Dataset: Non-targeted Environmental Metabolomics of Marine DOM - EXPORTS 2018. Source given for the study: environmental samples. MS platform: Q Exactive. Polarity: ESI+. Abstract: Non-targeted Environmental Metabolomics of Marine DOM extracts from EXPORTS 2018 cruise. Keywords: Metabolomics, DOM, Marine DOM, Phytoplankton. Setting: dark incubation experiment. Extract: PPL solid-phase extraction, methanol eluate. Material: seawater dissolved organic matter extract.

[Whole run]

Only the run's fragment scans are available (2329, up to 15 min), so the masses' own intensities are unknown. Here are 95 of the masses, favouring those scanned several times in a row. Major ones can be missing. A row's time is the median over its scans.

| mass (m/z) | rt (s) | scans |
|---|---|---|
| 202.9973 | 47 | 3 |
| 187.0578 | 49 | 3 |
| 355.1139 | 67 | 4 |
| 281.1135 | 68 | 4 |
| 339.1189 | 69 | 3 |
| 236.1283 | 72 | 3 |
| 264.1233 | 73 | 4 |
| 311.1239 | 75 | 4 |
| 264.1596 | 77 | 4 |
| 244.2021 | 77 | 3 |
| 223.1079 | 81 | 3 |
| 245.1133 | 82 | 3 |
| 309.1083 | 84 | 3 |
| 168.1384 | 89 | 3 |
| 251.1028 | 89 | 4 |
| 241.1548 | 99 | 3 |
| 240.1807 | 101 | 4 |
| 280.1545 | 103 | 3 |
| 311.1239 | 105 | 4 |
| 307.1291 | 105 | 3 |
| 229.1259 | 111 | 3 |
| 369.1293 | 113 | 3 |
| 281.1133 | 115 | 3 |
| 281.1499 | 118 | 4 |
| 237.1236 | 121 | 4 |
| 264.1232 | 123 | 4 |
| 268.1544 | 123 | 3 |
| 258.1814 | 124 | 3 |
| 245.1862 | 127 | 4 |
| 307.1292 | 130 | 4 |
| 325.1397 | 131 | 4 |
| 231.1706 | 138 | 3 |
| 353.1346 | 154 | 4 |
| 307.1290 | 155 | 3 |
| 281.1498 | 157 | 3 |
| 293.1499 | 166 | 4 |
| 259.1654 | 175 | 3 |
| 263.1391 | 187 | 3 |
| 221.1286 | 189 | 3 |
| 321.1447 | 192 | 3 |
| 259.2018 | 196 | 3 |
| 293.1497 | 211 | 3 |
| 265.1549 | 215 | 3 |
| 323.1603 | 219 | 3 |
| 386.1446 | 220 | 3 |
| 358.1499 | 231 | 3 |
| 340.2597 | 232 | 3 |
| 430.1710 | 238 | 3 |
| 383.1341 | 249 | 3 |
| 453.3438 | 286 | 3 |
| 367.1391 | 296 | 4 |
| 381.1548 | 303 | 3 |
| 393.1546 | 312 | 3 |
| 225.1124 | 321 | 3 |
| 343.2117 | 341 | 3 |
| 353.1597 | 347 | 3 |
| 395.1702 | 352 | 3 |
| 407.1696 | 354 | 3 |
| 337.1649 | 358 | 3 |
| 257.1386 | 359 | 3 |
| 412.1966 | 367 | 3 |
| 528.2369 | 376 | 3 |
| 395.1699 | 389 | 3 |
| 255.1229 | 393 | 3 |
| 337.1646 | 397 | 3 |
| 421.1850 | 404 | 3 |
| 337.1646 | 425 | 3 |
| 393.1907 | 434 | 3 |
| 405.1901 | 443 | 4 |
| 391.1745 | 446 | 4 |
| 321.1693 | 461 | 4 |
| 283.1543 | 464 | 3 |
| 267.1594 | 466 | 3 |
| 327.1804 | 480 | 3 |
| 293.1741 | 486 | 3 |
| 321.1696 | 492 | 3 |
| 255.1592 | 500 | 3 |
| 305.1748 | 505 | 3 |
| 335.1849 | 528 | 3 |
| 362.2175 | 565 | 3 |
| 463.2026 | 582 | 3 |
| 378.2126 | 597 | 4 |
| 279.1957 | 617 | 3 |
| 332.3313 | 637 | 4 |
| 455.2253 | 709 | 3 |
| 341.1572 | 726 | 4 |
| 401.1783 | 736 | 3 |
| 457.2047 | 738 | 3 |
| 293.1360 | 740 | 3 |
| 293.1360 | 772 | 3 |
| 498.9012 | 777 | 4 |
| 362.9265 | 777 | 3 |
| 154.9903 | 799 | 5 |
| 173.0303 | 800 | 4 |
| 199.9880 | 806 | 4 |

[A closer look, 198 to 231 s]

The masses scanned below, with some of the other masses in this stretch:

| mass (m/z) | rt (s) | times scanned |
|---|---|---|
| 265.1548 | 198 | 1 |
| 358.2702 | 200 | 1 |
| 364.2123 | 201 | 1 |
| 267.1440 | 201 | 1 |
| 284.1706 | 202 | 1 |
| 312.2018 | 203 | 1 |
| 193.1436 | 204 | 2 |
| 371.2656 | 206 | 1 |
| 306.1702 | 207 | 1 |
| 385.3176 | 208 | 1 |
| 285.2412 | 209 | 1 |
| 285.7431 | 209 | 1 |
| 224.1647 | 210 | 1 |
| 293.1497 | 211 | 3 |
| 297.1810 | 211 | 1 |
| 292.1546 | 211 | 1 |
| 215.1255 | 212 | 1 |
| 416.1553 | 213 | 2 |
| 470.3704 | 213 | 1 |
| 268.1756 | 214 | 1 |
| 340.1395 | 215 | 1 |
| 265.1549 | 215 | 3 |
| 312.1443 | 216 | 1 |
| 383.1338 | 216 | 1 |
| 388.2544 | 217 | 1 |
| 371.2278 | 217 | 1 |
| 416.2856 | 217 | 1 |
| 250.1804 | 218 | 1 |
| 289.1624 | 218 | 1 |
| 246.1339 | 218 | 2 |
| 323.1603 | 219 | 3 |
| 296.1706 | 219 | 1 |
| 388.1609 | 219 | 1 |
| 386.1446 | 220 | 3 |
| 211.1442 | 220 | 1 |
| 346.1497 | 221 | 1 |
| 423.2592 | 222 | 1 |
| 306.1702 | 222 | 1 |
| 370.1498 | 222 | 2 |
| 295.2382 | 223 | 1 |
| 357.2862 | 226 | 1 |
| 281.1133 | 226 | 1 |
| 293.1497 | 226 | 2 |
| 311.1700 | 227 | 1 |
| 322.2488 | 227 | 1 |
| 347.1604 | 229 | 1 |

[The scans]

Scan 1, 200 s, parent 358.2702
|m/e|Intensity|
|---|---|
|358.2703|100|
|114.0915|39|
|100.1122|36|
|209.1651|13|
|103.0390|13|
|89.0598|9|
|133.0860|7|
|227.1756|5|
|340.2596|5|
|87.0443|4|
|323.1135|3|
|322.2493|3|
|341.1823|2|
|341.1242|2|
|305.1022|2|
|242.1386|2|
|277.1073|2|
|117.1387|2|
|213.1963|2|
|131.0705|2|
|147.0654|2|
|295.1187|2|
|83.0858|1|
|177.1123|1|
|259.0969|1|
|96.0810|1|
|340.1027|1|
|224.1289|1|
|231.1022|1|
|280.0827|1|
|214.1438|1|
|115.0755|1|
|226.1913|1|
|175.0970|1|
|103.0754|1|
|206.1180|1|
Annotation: Likely formula C18H35N3O4 ([M+H]+, ion C18H36N3O4+).
Possible structures for C18H35N3O4 [M+H]+ (probability):
  6-[6-(6-aminohexanoylamino)hexanoylamino]hexanoic acid, NCCCCCC(=O)NCCCCCC(=O)NCCCCCC(=O)O, p=6%
  NCCCCCCNC(=O)CCCCC(=O)NCCCCCC(=O)O (in silico), p=5%
  other, p=89%
Assigned peaks:
  87.0443 C4H7O2+
  100.1122 C6H14N+
  103.0390 C4H7O3+
  114.0915 C6H12NO+
  117.1387 C6H17N2+
  131.0705 C6H11O3+
  147.0654 C6H11O4+
  209.1651 C12H21N2O+
  213.1963 C12H25N2O+
  227.1756 C12H23N2O2+
  242.1386 C12H20NO4+
  322.2493 C18H32N3O2+ (loss of 2 H2O)
  340.2596 C18H34N3O3+ (loss of H2O)
  358.2703 precursor

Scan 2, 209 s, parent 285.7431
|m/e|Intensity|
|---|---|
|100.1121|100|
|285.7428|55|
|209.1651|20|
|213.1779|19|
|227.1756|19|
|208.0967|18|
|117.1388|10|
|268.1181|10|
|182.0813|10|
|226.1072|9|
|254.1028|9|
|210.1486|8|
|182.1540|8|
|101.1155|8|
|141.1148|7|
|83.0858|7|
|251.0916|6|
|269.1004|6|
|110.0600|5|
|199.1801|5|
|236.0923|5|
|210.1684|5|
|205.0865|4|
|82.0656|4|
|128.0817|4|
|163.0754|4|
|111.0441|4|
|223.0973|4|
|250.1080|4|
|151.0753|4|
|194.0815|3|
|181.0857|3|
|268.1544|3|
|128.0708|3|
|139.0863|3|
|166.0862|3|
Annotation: Low-mass fragments fit 83.0858 C6H11+.

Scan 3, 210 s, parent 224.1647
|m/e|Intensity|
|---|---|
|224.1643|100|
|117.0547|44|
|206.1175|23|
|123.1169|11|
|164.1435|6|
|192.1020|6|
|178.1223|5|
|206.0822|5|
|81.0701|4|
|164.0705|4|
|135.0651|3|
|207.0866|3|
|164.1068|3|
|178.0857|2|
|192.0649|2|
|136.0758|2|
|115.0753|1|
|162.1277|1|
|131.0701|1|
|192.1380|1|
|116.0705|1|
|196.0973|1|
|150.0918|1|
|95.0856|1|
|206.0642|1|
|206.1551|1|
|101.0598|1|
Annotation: Tentative composition C13H22NO2+. The call may need more than this one scan.

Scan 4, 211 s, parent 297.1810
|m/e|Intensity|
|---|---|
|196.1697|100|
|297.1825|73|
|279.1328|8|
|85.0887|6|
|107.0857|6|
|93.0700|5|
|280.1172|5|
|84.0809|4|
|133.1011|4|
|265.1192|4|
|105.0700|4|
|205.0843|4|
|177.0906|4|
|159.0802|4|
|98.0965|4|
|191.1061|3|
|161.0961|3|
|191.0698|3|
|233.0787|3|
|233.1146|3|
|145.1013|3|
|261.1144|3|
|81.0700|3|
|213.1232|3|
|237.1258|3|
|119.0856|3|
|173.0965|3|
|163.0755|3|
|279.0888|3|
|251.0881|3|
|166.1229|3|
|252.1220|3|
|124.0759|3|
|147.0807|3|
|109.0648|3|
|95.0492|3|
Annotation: Ranked ion formulas (unconfirmed): C15H25N2O4+ 0.31. Low-mass fragments fit 107.0857 C8H11+.

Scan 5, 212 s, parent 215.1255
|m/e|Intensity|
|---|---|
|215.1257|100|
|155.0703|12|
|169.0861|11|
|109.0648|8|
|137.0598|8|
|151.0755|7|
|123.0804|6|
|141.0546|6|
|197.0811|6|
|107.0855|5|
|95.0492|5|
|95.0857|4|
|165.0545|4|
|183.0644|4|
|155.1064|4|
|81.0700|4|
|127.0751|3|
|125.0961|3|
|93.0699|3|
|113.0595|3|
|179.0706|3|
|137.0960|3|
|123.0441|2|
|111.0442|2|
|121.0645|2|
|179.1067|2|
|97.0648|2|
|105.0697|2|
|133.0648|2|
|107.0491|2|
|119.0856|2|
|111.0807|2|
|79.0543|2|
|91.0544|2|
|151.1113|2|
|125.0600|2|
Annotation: The ion is C9H20NaO4+. This ion alone may not settle the call.

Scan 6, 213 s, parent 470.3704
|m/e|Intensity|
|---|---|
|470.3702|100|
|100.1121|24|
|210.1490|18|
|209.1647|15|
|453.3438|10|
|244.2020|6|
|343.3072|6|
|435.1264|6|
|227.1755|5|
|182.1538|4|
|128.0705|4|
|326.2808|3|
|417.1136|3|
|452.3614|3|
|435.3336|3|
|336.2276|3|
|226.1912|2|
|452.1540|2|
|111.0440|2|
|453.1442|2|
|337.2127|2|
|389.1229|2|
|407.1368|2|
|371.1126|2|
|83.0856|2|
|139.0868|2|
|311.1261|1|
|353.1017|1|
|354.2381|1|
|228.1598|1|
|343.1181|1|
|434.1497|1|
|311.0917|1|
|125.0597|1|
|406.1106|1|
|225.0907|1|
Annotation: Likely formula C24H47N5O4 ([M+H]+, ion C24H48N5O4+).
Assigned peaks:
  83.0856 C6H11+
  100.1121 C6H14N+
  111.0440 C6H7O2+
  125.0597 C7H9O2+
  128.0705 C6H10NO2+
  139.0868 C7H11N2O+
  182.1538 C11H20NO+
  209.1647 C12H21N2O+
  210.1490 C12H20NO2+
  225.0907 C15H13O2+
  226.1912 C12H24N3O+
  227.1755 C12H23N2O2+
  228.1598 C12H22NO3+
  244.2020 C12H26N3O2+
  326.2808 C18H36N3O2+
  343.3072 C18H39N4O2+
  354.2381 C18H32N3O4+
  435.3336 C24H43N4O3+ (loss of H2O + NH3)
  453.3438 C24H45N4O4+ (loss of NH3)
  470.3702 precursor

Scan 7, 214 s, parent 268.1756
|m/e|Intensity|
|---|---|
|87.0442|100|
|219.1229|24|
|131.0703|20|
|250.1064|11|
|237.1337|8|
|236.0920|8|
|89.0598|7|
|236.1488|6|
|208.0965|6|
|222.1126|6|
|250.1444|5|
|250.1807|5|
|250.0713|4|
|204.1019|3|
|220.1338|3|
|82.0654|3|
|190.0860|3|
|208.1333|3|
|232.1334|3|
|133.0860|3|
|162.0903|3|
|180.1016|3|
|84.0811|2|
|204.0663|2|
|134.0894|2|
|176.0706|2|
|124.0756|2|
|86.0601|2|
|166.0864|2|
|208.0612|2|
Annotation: Likely formula C11H22O6 ([M+NH4]+, ion C11H26NO6+).
Possible structures for C11H22O6 [M+NH4]+ (probability):
  methyl 3-[2-[2-(2-methoxyethoxy)ethoxy]ethoxy]propanoate, COCCOCCOCCOCCC(=O)OC, p=12%
  other, p=88%
Assigned peaks:
  87.0442 C4H7O2+
  89.0598 C4H9O2+
  131.0703 C6H11O3+
  219.1229 C10H19O5+
  236.1488 C10H22NO5+ (loss of CH4O)
  237.1337 C10H21O6+ (loss of CH5N)

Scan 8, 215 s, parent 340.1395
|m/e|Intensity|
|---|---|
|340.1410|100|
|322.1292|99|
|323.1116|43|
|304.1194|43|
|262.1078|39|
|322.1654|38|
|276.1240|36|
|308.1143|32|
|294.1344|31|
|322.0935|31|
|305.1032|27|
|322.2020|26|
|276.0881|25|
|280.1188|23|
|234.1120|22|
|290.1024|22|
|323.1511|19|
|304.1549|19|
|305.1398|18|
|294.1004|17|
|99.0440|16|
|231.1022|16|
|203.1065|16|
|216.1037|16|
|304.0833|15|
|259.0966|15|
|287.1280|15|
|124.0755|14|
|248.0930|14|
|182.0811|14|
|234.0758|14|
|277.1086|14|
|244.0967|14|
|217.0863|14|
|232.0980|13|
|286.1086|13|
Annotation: The ion is C16H22NO7+.
Assigned peaks:
  99.0440 C5H7O2+
  124.0755 C7H10NO+
  182.0811 C9H12NO3+
  203.1065 C13H15O2+
  217.0863 C13H13O3+
  231.1022 C14H15O3+
  234.0758 C12H12NO4+
  234.1120 C13H16NO3+
  244.0967 C14H14NO3+
  259.0966 C15H15O4+
  262.1078 C14H16NO4+ (loss of C2H6O3)
  276.1240 C15H18NO4+ (loss of CH2O2 + H2O)
  280.1188 C14H18NO5+ (loss of C2H4O2)
  290.1024 C15H16NO5+
  294.1344 C15H20NO5+ (loss of CH2O2)
  322.1292 C16H20NO6+ (loss of H2O)
  340.1410 precursor

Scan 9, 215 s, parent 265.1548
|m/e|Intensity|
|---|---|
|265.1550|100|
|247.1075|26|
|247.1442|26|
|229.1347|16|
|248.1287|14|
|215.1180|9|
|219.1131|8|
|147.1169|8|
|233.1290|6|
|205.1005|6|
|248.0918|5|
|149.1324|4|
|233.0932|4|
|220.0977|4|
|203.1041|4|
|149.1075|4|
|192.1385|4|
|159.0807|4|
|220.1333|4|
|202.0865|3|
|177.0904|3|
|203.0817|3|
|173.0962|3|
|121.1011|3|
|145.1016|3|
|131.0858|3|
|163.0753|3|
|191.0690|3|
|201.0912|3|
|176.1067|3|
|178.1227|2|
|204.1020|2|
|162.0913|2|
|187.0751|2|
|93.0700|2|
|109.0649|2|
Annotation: The ion is C14H21N2O3+.
Assigned peaks:
  93.0700 C7H9+
  109.0649 C7H9O+
  121.1011 C9H13+
  131.0858 C10H11+
  145.1016 C11H13+
  147.1169 C11H15+
  149.1075 C9H13N2+
  149.1324 C11H17+
  159.0807 C11H11O+
  162.0913 C10H12NO+
  163.0753 C10H11O2+
  173.0962 C12H13O+ (loss of C2H8N2O2)
  176.1067 C11H14NO+ (loss of C3H7NO2)
  177.0904 C11H13O2+ (loss of C3H8N2O)
  178.1227 C11H16NO+ (loss of C3H5NO2)
  187.0751 C12H11O2+
  192.1385 C12H18NO+ (loss of C2H3NO2)
  201.0912 C13H13O2+
  202.0865 C12H12NO2+
  203.0817 C11H11N2O2+
  204.1020 C12H14NO2+ (loss of C2H7NO)
  215.1180 C13H15N2O+
  219.1131 C12H15N2O2+ (loss of C2H6O)
  220.0977 C12H14NO3+ (loss of C2H7N)
  220.1333 C13H18NO2+ (loss of CH3NO)
  233.1290 C13H17N2O2+ (loss of CH4O)
  247.1442 C14H19N2O2+ (loss of H2O)
  248.1287 C14H18NO3+ (loss of NH3)
  265.1550 precursor

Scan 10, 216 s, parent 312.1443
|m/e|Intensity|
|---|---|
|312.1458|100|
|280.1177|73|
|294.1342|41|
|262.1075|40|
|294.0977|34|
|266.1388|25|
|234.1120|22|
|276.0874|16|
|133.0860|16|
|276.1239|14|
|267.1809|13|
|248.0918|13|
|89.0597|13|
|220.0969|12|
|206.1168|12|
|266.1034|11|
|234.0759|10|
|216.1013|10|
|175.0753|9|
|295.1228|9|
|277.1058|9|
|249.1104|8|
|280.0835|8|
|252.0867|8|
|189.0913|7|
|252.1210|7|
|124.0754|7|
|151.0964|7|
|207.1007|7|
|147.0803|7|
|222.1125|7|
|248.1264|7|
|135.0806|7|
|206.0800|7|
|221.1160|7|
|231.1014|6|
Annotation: Likely formula C15H21NO6 ([M+H]+, ion C15H22NO6+).
Assigned peaks:
  89.0597 C4H9O2+
  124.0754 C7H10NO+
  133.0860 C6H13O3+
  135.0806 C9H11O+
  147.0803 C10H11O+
  151.0964 C6H15O4+
  175.0753 C11H11O2+
  189.0913 C12H13O2+
  206.1168 C12H16NO2+
  207.1007 C12H15O3+
  216.1013 C13H14NO2+
  220.0969 C12H14NO3+ (loss of C3H8O3)
  222.1125 C12H16NO3+ (loss of C3H6O3)
  231.1014 C14H15O3+
  234.0759 C12H12NO4+
  234.1120 C13H16NO3+ (loss of C2H6O3)
  248.0918 C13H14NO4+
  252.0867 C12H14NO5+ (loss of C3H8O)
  262.1075 C14H16NO4+
  266.1034 C13H16NO5+ (loss of C2H6O)
  266.1388 C14H20NO4+ (loss of CH2O2)
  276.1239 C15H18NO4+ (loss of 2 H2O)
  280.1177 C14H18NO5+ (loss of CH4O)
  294.1342 C15H20NO5+ (loss of H2O)
  312.1458 precursor

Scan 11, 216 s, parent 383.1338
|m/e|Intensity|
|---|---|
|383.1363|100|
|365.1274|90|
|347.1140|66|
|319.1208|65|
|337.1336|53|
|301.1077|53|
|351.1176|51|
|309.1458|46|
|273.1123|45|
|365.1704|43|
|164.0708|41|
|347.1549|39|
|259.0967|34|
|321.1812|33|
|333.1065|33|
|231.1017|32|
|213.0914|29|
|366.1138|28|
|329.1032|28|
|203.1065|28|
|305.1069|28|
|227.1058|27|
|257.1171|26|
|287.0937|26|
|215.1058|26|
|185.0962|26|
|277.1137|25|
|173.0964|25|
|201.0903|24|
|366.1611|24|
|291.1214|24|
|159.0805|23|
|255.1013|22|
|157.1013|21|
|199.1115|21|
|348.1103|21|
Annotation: Losses from the precursor: 3 H2O to 329.1032. Low-mass fragments fit 157.1013 C12H13+.

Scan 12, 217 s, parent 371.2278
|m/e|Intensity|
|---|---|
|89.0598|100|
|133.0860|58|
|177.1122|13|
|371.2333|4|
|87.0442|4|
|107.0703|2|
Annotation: [M+H]+ of C16H34O9: Octaethylene glycol, OCCOCCOCCOCCOCCOCCOCCOCCO. Likely class: Organooxygen compounds.
Possible structures for C16H34O9 [M+H]+ (probability):
  Octaethylene glycol, OCCOCCOCCOCCOCCOCCOCCOCCO, p=92%
  other, p=8%
Assigned peaks:
  87.0442 C4H7O2+
  89.0598 C4H9O2+ (*CCOCCO)
  133.0860 C6H13O3+ (*CCOCCOCCO)
  177.1122 C8H17O4+ (*CCOCCOCCOCCO)

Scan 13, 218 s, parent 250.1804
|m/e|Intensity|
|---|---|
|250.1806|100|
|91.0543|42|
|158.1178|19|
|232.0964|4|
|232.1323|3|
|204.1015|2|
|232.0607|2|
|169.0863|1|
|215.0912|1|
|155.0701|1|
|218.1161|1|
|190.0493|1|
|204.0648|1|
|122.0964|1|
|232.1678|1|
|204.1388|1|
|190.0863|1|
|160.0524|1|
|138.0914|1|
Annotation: Likely formula C15H23NO2 ([M+H]+, ion C15H24NO2+). A better scan would help confirm this.
Assigned peaks:
  91.0543 C7H7+
  158.1178 C8H16NO2+ (loss of C7H8)
  250.1806 precursor

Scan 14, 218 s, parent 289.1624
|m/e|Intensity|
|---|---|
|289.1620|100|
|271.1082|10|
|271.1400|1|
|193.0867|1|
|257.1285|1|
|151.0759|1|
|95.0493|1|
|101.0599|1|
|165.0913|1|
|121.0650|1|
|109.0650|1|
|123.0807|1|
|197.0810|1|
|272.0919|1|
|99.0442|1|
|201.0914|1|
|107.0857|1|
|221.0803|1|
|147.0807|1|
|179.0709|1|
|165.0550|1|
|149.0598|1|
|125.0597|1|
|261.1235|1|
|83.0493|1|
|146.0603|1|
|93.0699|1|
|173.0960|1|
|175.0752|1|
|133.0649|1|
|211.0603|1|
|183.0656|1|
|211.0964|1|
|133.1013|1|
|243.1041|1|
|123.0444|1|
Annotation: The ion is C12H26NaO6+. This ion alone may not settle the call.

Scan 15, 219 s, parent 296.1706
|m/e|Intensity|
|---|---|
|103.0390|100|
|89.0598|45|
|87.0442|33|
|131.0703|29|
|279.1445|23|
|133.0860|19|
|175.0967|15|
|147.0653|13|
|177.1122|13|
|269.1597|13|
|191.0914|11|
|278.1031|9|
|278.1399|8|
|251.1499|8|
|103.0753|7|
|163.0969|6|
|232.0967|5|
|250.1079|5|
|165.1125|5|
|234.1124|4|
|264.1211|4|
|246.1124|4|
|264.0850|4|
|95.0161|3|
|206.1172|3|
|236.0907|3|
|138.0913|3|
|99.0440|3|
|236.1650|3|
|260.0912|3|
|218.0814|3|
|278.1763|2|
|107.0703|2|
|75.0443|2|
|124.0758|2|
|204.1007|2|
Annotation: Tentatively 1,4,7,10,13,16-hexaoxacyclooctadecan-2-one, O=C1COCCOCCOCCOCCOCCO1 (C12H22O7, [M+NH4]+).
Possible structures for C12H22O7 [M+NH4]+ (probability):
  1,4,7,10,13,16-hexaoxacyclooctadecan-2-one, O=C1COCCOCCOCCOCCOCCO1, p=65%
  other, p=35%
Assigned peaks:
  87.0442 C4H7O2+
  89.0598 C4H9O2+
  103.0390 C4H7O3+
  103.0753 C5H11O2+
  131.0703 C6H11O3+
  133.0860 C6H13O3+
  147.0653 C6H11O4+
  163.0969 C7H15O4+
  165.1125 C7H17O4+
  175.0967 C8H15O4+
  177.1122 C8H17O4+
  191.0914 C8H15O5+
  251.1499 C11H23O6+ (loss of CH3NO)
  269.1597 C11H25O7+ (loss of HCN)
  279.1445 C12H23O7+ (loss of NH3)

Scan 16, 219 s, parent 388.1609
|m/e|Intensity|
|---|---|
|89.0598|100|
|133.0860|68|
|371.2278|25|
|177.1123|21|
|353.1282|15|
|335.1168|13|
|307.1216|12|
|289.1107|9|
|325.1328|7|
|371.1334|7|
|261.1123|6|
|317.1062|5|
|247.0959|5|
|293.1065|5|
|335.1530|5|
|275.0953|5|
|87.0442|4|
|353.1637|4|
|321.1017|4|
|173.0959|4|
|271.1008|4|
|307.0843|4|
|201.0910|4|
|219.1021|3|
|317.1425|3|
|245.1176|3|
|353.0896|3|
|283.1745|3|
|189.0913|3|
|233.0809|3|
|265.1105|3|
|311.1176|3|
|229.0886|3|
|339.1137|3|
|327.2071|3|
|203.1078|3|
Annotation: Likely formula C17H22O9 ([M+NH4]+, ion C17H26NO9+). A better scan would help confirm this.
Assigned peaks:
  87.0442 C4H7O2+
  89.0598 C4H9O2+
  133.0860 C6H13O3+
  173.0959 C12H13O+
  177.1123 C8H17O4+
  247.0959 C14H15O4+
  261.1123 C15H17O4+
  371.1334 C17H23O9+ (loss of NH3)

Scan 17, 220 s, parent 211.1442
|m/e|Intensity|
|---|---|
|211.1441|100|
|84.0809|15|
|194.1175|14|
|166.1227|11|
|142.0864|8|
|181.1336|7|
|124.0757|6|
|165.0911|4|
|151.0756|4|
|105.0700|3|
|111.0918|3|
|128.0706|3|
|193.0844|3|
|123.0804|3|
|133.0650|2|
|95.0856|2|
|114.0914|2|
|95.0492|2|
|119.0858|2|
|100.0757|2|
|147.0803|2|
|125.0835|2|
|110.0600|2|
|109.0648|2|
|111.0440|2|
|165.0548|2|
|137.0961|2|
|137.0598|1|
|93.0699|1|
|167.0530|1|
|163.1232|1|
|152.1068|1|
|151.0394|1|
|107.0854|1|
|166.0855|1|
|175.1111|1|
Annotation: The ion is C11H19N2O2+. A better scan would help confirm this.
Assigned peaks:
  84.0809 C5H10N+
  93.0699 C7H9+
  95.0492 C6H7O+
  95.0856 C7H11+
  100.0757 C5H10NO+
  105.0700 C8H9+
  107.0854 C8H11+
  109.0648 C7H9O+
  110.0600 C6H8NO+
  111.0440 C6H7O2+
  111.0918 C6H11N2+
  114.0914 C6H12NO+ (loss of C5H7NO)
  119.0858 C9H11+ (loss of C2H8N2O2)
  124.0757 C7H10NO+ (loss of C4H9NO)
  128.0706 C6H10NO2+ (loss of C5H9N)
  133.0650 C9H9O+
  137.0598 C8H9O2+ (loss of C3H10N2)
  137.0961 C9H13O+ (loss of C2H6N2O)
  142.0864 C7H12NO2+ (loss of C4H7N)
  147.0803 C10H11O+
  151.0756 C9H11O2+ (loss of C2H8N2)
  152.1068 C9H14NO+ (loss of C2H5NO)
  163.1232 C10H15N2+ (loss of CH4O2)
  165.0911 C10H13O2+ (loss of CH6N2)
  166.0855 C9H12NO2+ (loss of C2H7N)
  166.1227 C10H16NO+ (loss of CH3NO)
  181.1336 C10H17N2O+ (loss of CH2O)
  194.1175 C11H16NO2+ (loss of NH3)
  211.1441 precursor

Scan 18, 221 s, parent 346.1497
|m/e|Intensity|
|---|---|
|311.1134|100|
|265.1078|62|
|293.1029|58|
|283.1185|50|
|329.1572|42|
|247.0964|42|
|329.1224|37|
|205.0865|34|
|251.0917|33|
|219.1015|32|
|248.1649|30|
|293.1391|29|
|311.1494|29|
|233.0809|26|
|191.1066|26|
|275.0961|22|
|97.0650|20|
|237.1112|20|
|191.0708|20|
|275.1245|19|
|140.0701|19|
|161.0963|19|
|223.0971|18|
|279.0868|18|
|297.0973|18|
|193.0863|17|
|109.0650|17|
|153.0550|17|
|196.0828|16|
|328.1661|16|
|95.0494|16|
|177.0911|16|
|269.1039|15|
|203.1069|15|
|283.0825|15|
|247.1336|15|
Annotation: Likely formula C15H20O8 ([M+NH4]+, ion C15H24NO8+).
Assigned peaks:
  95.0494 C6H7O+
  97.0650 C6H9O+
  109.0650 C7H9O+
  153.0550 C8H9O3+
  161.0963 C11H13O+
  177.0911 C11H13O2+
  191.1066 C12H15O2+
  193.0863 C11H13O3+
  203.1069 C13H15O2+
  205.0865 C12H13O3+
  219.1015 C13H15O3+
  223.0971 C12H15O4+
  233.0809 C13H13O4+
  247.0964 C14H15O4+
  251.0917 C13H15O5+
  265.1078 C14H17O5+
  279.0868 C14H15O6+
  283.1185 C14H19O6+ (loss of CH5NO2)
  293.1029 C15H17O6+ (loss of 2 H2O + NH3)
  297.0973 C14H17O7+
  311.1134 C15H19O7+ (loss of H2O + NH3)
  329.1224 C15H21O8+ (loss of NH3)

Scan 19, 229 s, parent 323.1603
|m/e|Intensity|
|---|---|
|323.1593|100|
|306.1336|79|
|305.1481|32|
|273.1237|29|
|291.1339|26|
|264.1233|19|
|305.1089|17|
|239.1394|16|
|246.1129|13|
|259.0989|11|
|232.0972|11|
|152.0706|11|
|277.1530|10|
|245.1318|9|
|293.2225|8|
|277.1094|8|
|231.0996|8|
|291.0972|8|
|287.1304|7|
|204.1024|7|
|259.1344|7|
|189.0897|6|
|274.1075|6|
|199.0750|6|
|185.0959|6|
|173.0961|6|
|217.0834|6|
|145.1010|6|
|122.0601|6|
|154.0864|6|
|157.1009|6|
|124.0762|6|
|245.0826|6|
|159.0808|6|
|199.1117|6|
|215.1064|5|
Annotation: Tentative composition C16H23N2O5+.
Assigned peaks:
  122.0601 C7H8NO+
  124.0762 C7H10NO+
  145.1010 C11H13+
  152.0706 C8H10NO2+
  154.0864 C8H12NO2+
  157.1009 C12H13+
  159.0808 C11H11O+
  173.0961 C12H13O+
  185.0959 C13H13O+
  199.0750 C13H11O2+
  199.1117 C14H15O+
  204.1024 C12H14NO2+
  215.1064 C14H15O2+
  232.0972 C13H14NO3+ (loss of C3H9NO2)
  239.1394 C12H19N2O3+ (loss of C4H4O2)
  246.1129 C14H16NO3+ (loss of C2H7NO2)
  264.1233 C14H18NO4+ (loss of C2H5NO)
  273.1237 C15H17N2O3+
  274.1075 C15H16NO4+
  291.1339 C15H19N2O4+ (loss of CH4O)
  306.1336 C16H20NO5+ (loss of NH3)
  323.1593 precursor

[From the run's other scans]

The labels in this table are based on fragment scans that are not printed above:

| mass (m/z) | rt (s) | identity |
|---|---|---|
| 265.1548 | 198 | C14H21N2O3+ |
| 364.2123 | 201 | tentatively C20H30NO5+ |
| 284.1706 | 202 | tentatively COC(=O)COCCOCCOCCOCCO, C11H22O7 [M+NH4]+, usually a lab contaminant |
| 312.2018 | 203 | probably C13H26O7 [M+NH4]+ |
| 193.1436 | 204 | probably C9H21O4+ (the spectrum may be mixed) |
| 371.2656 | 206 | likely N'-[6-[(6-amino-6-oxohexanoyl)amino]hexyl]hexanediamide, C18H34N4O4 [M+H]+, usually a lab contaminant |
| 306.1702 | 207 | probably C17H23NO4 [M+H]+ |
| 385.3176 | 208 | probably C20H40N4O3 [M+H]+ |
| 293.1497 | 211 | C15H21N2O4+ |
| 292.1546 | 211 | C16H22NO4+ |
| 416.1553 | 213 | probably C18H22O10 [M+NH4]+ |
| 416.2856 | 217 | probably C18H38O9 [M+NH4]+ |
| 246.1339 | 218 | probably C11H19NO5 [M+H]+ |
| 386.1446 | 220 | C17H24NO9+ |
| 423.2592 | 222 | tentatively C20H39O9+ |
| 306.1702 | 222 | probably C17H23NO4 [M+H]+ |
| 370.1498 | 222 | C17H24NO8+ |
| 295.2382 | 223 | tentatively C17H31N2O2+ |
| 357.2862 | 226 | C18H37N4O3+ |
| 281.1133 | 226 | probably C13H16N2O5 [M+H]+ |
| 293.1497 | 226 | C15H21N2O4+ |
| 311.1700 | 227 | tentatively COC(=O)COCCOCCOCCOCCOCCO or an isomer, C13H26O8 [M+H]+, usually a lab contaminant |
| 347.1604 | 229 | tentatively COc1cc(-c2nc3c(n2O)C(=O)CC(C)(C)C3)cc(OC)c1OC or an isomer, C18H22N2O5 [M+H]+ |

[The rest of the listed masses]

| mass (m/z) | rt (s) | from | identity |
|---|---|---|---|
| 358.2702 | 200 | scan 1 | probably C18H35N3O4 [M+H]+ |
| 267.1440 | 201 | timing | probably [M+H]+ of the molecule that gives 284.1706 (tentatively COC(=O)COCCOCCOCCOCCO), usually a lab contaminant |
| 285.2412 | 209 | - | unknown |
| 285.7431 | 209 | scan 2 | unknown |
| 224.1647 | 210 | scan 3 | tentatively C13H22NO2+ |
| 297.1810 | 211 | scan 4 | unknown |
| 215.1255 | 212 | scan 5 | probably C9H20NaO4+ |
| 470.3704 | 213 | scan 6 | probably C24H47N5O4 [M+H]+ |
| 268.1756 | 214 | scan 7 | probably C11H22O6 [M+NH4]+ |
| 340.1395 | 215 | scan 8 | C16H22NO7+ |
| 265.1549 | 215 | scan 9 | C14H21N2O3+ |
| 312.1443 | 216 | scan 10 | probably C15H21NO6 [M+H]+ |
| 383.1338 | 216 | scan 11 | unknown |
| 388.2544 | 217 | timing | probably [M+NH4]+ of the molecule that gives 371.2278 (Octaethylene glycol), usually a lab contaminant |
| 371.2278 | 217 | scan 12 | Octaethylene glycol, C16H34O9 [M+H]+, usually a lab contaminant |
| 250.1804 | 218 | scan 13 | probably C15H23NO2 [M+H]+ |
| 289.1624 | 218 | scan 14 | probably C12H26NaO6+ |
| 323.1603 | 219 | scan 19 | tentatively C16H23N2O5+ |
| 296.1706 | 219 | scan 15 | tentatively 1,4,7,10,13,16-hexaoxacyclooctadecan-2-one, C12H22O7 [M+NH4]+, usually a lab contaminant |
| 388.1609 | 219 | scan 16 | probably C17H22O9 [M+NH4]+ |
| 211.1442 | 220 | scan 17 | probably C11H19N2O2+ |
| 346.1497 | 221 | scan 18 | probably C15H20O8 [M+NH4]+ |
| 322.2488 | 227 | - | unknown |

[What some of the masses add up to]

- At 202 s, 2 masses probably come from one molecule, tentatively COC(=O)COCCOCCOCCOCCO (C11H22O7), usually a lab contaminant: 284.1706 [M+NH4]+ and 267.1440 [M+H]+.
- At 217 s, 2 masses probably come from one molecule, Octaethylene glycol (C16H34O9), usually a lab contaminant: 371.2278 [M+H]+ and 388.2544 [M+NH4]+.